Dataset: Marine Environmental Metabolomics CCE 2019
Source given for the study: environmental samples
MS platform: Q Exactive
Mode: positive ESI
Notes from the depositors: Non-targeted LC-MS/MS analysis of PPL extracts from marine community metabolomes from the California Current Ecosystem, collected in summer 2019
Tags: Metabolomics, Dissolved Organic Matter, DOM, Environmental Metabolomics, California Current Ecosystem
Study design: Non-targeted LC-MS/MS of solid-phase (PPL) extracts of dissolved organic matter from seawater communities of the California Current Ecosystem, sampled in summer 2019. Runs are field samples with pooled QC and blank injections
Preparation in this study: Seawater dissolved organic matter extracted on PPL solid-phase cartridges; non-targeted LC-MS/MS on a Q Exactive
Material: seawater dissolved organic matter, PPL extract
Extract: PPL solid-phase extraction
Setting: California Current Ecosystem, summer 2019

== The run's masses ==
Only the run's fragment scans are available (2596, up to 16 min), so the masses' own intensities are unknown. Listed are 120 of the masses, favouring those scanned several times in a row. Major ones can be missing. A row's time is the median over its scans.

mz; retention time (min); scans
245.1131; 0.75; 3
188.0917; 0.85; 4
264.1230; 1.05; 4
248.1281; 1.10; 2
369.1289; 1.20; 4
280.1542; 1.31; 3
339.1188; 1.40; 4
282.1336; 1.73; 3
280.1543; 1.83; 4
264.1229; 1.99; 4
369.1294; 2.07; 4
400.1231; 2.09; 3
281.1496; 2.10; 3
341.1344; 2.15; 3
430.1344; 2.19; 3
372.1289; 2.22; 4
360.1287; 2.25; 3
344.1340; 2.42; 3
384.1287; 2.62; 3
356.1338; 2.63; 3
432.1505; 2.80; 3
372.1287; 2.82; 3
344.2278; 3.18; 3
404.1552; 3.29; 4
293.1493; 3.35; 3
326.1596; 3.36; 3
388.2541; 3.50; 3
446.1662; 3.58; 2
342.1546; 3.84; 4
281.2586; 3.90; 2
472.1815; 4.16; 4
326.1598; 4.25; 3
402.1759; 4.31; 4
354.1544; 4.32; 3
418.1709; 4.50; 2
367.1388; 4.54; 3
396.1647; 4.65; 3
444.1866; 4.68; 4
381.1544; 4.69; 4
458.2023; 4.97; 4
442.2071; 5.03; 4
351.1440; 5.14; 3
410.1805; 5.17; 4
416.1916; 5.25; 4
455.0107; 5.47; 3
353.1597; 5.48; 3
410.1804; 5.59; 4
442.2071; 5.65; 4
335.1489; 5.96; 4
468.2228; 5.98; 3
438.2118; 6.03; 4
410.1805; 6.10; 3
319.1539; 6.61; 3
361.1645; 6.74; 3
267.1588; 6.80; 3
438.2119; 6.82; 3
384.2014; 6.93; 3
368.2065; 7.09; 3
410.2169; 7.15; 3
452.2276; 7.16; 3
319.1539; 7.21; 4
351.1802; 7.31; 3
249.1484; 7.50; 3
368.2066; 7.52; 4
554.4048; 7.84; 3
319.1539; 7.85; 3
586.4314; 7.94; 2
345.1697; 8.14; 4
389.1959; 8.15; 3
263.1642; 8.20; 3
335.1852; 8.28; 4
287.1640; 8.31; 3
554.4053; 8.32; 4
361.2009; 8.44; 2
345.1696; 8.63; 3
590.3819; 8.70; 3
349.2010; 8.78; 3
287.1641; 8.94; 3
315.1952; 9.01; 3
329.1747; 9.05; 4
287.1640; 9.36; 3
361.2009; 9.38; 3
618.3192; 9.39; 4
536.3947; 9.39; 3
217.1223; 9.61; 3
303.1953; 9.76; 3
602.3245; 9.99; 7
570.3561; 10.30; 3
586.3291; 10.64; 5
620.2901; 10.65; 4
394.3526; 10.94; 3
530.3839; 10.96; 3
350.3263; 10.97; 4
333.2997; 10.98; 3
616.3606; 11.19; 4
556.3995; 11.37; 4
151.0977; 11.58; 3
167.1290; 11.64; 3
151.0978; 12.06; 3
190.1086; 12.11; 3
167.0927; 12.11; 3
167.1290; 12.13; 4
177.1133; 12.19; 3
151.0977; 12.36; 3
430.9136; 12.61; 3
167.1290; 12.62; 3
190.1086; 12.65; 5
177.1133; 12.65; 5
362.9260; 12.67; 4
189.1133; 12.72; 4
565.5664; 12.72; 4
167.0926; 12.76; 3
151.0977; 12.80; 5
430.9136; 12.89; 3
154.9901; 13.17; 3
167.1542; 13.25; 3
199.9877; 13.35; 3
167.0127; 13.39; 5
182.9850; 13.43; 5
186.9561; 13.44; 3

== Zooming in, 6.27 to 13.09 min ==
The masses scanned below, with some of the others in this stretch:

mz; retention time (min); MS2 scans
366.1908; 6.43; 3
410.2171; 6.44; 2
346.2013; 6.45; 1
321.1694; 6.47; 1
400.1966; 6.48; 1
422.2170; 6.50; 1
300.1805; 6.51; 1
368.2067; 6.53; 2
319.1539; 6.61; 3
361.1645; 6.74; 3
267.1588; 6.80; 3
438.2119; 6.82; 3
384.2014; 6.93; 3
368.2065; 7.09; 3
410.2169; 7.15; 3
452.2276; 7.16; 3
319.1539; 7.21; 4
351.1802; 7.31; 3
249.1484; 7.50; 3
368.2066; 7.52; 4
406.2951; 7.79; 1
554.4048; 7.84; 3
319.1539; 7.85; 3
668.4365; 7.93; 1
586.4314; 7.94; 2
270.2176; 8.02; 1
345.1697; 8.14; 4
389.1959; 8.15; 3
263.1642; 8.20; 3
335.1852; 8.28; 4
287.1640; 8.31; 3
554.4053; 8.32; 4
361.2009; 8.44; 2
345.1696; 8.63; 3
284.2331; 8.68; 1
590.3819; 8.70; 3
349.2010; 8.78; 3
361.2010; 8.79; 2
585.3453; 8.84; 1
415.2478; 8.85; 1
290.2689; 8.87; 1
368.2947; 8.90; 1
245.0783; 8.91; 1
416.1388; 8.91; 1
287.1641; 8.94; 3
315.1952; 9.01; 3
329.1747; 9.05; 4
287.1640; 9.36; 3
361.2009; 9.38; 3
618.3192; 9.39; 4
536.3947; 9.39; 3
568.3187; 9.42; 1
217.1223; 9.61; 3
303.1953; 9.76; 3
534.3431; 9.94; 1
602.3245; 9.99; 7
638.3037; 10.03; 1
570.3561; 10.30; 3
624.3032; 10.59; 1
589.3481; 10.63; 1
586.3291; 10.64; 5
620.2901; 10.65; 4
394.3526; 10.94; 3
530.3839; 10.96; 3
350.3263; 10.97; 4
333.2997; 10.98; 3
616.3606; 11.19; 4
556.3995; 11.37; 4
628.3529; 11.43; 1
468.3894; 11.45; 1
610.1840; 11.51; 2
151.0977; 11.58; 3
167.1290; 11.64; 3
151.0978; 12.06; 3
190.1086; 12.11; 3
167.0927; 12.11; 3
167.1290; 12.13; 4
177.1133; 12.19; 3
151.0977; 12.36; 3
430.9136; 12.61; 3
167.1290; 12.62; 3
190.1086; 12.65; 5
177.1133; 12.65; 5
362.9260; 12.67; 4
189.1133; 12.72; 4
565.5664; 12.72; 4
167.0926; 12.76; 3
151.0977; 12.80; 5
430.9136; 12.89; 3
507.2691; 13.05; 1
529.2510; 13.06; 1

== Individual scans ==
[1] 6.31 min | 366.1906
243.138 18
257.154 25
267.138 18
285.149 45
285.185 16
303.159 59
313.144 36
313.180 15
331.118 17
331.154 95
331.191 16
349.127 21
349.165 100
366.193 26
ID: Ion C19H28NO6+, likely [M+NH4]+ of C19H24O6; structure open.

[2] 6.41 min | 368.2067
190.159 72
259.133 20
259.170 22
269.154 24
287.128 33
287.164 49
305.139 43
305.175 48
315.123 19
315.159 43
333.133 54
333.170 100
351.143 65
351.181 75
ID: Ion formula C19H30NO6+; adduct and structure open.

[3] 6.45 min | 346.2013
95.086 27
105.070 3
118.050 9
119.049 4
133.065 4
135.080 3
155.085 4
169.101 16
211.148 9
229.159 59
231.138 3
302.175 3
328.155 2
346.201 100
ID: Ion formula C20H28NO4+; adduct and structure open.

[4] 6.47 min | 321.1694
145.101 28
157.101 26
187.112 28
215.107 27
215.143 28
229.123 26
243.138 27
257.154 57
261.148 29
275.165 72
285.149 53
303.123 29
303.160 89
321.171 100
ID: Ion C18H25O5+, likely [M+H]+ of C18H24O5; structure open.

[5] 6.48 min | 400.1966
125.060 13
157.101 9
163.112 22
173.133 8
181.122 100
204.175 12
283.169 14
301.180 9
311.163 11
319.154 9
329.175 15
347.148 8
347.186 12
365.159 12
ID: Ion C19H30NO8+, likely [M+NH4]+ of C19H26O8; structure open.

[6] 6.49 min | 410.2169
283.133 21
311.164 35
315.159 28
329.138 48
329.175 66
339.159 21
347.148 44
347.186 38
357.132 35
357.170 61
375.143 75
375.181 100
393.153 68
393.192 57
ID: Ion C21H32NO7+, likely [M+NH4]+ of C21H28O7; structure open.

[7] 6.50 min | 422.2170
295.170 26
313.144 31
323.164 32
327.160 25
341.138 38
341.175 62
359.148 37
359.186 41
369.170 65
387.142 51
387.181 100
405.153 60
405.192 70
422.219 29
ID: Ion C22H32NO7+, likely [M+NH4]+ of C22H28O7; structure open.

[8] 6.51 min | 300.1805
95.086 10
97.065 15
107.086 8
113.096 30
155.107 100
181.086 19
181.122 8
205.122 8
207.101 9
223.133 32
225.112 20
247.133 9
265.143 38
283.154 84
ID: Ion C15H26NO5+, likely [M+NH4]+ of C15H22O5; structure open.

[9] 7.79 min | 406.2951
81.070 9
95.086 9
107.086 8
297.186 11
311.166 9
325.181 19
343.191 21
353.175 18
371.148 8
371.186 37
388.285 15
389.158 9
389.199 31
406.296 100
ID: Ion formula probably C24H40NO4+. Some main peaks are unassigned, so the spectrum may be mixed.

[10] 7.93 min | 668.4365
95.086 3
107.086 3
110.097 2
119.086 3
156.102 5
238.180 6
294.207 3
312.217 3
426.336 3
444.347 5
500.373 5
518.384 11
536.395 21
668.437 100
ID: Precursor loses C5H8O4 to 536.395. Ion formula probably C36H62NO10+.

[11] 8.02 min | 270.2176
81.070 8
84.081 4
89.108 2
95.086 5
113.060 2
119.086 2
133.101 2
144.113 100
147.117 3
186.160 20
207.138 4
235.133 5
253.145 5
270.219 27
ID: Ion formula probably C14H28N3O2+.

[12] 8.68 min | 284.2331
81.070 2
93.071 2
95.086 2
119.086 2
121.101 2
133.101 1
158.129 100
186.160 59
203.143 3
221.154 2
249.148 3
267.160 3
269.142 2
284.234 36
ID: Low-mass fragments fit 158.129 C7H16N3O+. Formula candidates: C15H30N3O2+ 0.48.

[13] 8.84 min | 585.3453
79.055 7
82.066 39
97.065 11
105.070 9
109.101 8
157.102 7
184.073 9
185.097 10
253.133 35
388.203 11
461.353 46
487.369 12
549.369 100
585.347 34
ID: Precursor loses HCl to 549.369, H3PO4 to 487.369. Low-mass fragments fit 109.101 C8H13+, 105.070 C8H9+, 97.065 C6H9O+, 82.066 C5H8N+, 79.055 C6H7+.

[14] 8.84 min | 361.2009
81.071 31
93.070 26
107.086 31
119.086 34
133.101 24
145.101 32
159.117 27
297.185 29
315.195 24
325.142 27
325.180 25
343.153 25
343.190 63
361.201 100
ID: Precursor loses 2 H2O to 325.180, CH2O2 to 315.195, CH2O2 + H2O to 297.185. Ion formula C21H29O5+; adduct and structure open.

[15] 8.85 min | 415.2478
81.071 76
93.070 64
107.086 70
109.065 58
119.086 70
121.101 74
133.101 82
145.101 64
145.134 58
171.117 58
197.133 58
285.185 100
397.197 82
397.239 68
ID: Precursor loses H2O to 397.239. Ion formula C25H35O5+; adduct and structure open.

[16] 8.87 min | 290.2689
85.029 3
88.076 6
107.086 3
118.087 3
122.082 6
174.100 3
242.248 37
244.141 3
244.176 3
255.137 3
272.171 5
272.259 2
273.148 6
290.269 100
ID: Ion formula probably C16H36NO3+.

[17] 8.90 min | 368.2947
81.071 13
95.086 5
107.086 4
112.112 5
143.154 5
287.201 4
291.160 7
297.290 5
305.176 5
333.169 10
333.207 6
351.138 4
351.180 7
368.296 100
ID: Low-mass fragments fit 143.154 C8H19N2+, 112.112 C7H14N+, 107.086 C8H11+, 95.086 C7H11+, 81.071 C6H9+.

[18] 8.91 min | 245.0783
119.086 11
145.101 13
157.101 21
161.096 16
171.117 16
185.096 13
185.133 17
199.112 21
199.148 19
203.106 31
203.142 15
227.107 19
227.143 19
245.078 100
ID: Ion formula probably C12H14NaO4+. A better scan would help confirm this.

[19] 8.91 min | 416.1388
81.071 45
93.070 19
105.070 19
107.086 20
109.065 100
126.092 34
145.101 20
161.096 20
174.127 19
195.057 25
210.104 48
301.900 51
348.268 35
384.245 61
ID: Ion C20H28Cl2NO4+, likely [M+H]+ of C20H27Cl2NO4; structure open. A better scan would help confirm this.

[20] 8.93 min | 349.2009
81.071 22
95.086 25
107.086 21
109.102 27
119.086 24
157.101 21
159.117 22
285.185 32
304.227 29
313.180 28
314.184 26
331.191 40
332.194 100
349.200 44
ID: Precursor loses H2O to 331.191, 2 H2O to 313.180, CH2O2 + H2O to 285.185. Ion C20H29O5+, likely [M+H]+ of C20H28O5; structure open.

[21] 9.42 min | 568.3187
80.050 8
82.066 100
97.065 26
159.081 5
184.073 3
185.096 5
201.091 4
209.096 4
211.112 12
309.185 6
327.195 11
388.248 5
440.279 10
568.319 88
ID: Low-mass fragments fit 97.065 C6H9O+, 82.066 C5H8N+, 80.050 C5H6N+. Formula candidates: C33H47NO5P+ 0.22.

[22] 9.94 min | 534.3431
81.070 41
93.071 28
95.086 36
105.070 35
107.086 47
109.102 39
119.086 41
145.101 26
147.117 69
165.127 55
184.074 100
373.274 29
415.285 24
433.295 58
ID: Low-mass fragments fit 147.117 C11H15+, 119.086 C9H11+, 109.102 C8H13+, 107.086 C8H11+, 81.070 C6H9+. Formula candidates: C30H48NO7+ 0.67.

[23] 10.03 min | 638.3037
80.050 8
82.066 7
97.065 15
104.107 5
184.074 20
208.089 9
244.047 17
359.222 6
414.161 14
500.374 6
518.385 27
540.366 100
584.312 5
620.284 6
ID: Low-mass fragments fit 104.107 C5H14NO+, 97.065 C6H9O+, 82.066 C5H8N+, 80.050 C5H6N+.

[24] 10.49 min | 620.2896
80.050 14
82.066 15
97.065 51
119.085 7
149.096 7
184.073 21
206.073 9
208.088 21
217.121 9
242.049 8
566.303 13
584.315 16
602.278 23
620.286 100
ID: Precursor loses HCl to 584.315. Low-mass fragments fit 119.085 C9H11+, 97.065 C6H9O+, 82.066 C5H8N+, 80.050 C5H6N+.

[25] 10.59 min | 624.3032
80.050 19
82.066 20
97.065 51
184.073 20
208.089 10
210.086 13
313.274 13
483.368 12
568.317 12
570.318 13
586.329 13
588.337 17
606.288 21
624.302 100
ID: Low-mass fragments fit 97.065 C6H9O+, 82.066 C5H8N+, 80.050 C5H6N+.

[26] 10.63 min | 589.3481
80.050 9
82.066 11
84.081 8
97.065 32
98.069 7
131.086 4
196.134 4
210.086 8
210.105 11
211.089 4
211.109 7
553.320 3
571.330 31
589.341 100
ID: Low-mass fragments fit 131.086 C10H11+, 97.065 C6H9O+, 84.081 C5H10N+, 82.066 C5H8N+, 80.050 C5H6N+.

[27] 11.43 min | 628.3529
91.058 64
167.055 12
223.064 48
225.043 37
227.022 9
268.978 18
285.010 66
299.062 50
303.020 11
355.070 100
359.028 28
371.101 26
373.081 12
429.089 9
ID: Reads as siloxane background ion.

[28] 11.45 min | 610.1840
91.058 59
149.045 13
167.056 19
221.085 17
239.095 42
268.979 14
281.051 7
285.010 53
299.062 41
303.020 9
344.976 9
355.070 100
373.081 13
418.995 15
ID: Reads as siloxane background ion.

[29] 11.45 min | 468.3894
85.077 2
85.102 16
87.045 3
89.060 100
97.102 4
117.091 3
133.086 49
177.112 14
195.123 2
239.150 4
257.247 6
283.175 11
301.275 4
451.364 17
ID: Precursor loses NH3 to 451.364. Ion C24H54NO7+, likely [M+NH4]+ of C24H50O7; structure open. Likely class: Organooxygen compounds.
Chance of each structure for C24H50O7 [M+NH4]+:
  Hexaethylene glycol monododecyl ether, CCCCCCCCCCCCOCCOCCOCCOCCOCCOCCO, p=0.38
  CCCCCCCCCCC(C)OCCOCCOCCOCCOCCOCCO (in silico), p=0.05
  other, p=0.57

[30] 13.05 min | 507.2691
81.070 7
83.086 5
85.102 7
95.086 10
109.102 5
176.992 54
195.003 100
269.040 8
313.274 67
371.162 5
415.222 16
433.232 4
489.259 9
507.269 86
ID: [M+Na]+ of LPG 16:0, C22H45O9P.

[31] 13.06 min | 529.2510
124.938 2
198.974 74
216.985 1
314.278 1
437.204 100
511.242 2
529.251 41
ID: Appears at about the same time as scan 30, and the two masses fit one molecule, C22H45O9P, as [M+Na]+ there and [M+2Na-H]+ here. Going by this scan only: Formula candidates: C23H45O9S2+ 0.09.

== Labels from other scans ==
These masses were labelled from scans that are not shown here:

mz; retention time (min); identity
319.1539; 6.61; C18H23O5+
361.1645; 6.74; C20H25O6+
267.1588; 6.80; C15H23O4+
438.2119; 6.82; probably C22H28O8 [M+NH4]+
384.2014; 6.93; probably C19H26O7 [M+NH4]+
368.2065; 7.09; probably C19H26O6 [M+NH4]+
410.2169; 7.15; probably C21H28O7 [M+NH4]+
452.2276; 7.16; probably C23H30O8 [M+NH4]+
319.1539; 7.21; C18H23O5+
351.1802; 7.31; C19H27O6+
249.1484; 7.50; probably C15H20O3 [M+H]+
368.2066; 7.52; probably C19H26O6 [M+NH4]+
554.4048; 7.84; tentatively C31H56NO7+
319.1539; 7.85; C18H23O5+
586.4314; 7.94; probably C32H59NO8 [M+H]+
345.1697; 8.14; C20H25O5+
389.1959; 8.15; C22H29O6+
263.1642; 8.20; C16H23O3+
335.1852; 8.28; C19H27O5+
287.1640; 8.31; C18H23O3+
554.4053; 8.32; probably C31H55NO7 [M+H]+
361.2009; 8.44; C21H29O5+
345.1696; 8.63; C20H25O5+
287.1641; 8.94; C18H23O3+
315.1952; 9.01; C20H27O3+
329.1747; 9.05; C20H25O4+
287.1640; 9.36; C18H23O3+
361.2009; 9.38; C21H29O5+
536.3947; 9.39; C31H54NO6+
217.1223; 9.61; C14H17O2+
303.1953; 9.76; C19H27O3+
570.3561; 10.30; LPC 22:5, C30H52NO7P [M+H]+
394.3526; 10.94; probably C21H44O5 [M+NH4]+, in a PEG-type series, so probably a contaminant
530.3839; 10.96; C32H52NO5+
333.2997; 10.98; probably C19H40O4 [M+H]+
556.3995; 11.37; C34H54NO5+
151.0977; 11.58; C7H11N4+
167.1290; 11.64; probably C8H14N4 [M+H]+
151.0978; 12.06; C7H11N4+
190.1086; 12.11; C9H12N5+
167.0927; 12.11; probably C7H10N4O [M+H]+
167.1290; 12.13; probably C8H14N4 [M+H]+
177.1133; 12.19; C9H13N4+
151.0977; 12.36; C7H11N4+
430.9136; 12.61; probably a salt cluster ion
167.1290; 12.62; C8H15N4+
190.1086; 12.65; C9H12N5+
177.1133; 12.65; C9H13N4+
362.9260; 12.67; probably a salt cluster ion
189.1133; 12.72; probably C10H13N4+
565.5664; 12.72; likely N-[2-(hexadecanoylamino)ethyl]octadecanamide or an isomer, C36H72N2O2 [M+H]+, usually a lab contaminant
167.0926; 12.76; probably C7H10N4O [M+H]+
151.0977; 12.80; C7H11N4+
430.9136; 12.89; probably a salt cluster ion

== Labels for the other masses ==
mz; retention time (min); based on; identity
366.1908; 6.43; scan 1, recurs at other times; probably C19H24O6 [M+NH4]+ (perhaps background, or a peak's tail)
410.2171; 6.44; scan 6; probably C21H28O7 [M+NH4]+
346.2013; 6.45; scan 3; C20H28NO4+
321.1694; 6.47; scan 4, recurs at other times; probably C18H24O5 [M+H]+ (perhaps background, or a peak's tail)
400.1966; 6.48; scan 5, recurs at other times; probably C19H26O8 [M+NH4]+ (perhaps background, or a peak's tail)
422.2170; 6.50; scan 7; probably C22H28O7 [M+NH4]+
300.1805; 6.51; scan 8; probably C15H22O5 [M+NH4]+
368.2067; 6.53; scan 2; C19H30NO6+
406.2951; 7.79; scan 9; tentatively C24H40NO4+ (the spectrum may be mixed)
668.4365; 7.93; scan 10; tentatively C36H62NO10+
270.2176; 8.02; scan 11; tentatively C14H28N3O2+
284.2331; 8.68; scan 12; unlabelled
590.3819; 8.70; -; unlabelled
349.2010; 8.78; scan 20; probably C20H28O5 [M+H]+
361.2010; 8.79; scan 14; C21H29O5+
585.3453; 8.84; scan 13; unlabelled
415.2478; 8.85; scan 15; C25H35O5+
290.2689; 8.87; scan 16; tentatively C16H36NO3+
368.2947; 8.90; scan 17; unlabelled
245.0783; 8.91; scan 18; tentatively C12H14NaO4+
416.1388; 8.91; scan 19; probably C20H27Cl2NO4 [M+H]+
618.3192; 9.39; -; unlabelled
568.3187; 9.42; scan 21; unlabelled
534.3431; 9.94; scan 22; unlabelled
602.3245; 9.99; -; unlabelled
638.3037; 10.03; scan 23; unlabelled
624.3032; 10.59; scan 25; unlabelled
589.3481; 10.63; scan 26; unlabelled
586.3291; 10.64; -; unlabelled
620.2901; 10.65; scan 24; unlabelled
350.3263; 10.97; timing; probably [M+NH4]+ of the molecule that gives 333.2997 (C19H40O4)
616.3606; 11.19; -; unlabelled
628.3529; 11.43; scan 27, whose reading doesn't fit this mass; unlabelled
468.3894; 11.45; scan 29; probably C24H50O7 [M+NH4]+, in a PEG-type series, so probably a contaminant
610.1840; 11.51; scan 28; probably a siloxane background ion
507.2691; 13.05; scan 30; LPG 16:0, C22H45O9P [M+Na]+
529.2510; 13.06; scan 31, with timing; probably [M+2Na-H]+ of the molecule that gives 507.2691 (LPG 16:0)

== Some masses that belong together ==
- At 10.98 min, 2 masses probably come from one molecule, C19H40O4: 333.2997 [M+H]+ and 350.3263 [M+NH4]+.
- At 13.05 min, 2 masses probably come from one molecule, LPG 16:0 (C22H45O9P): 507.2691 [M+Na]+ and 529.2510 [M+2Na-H]+.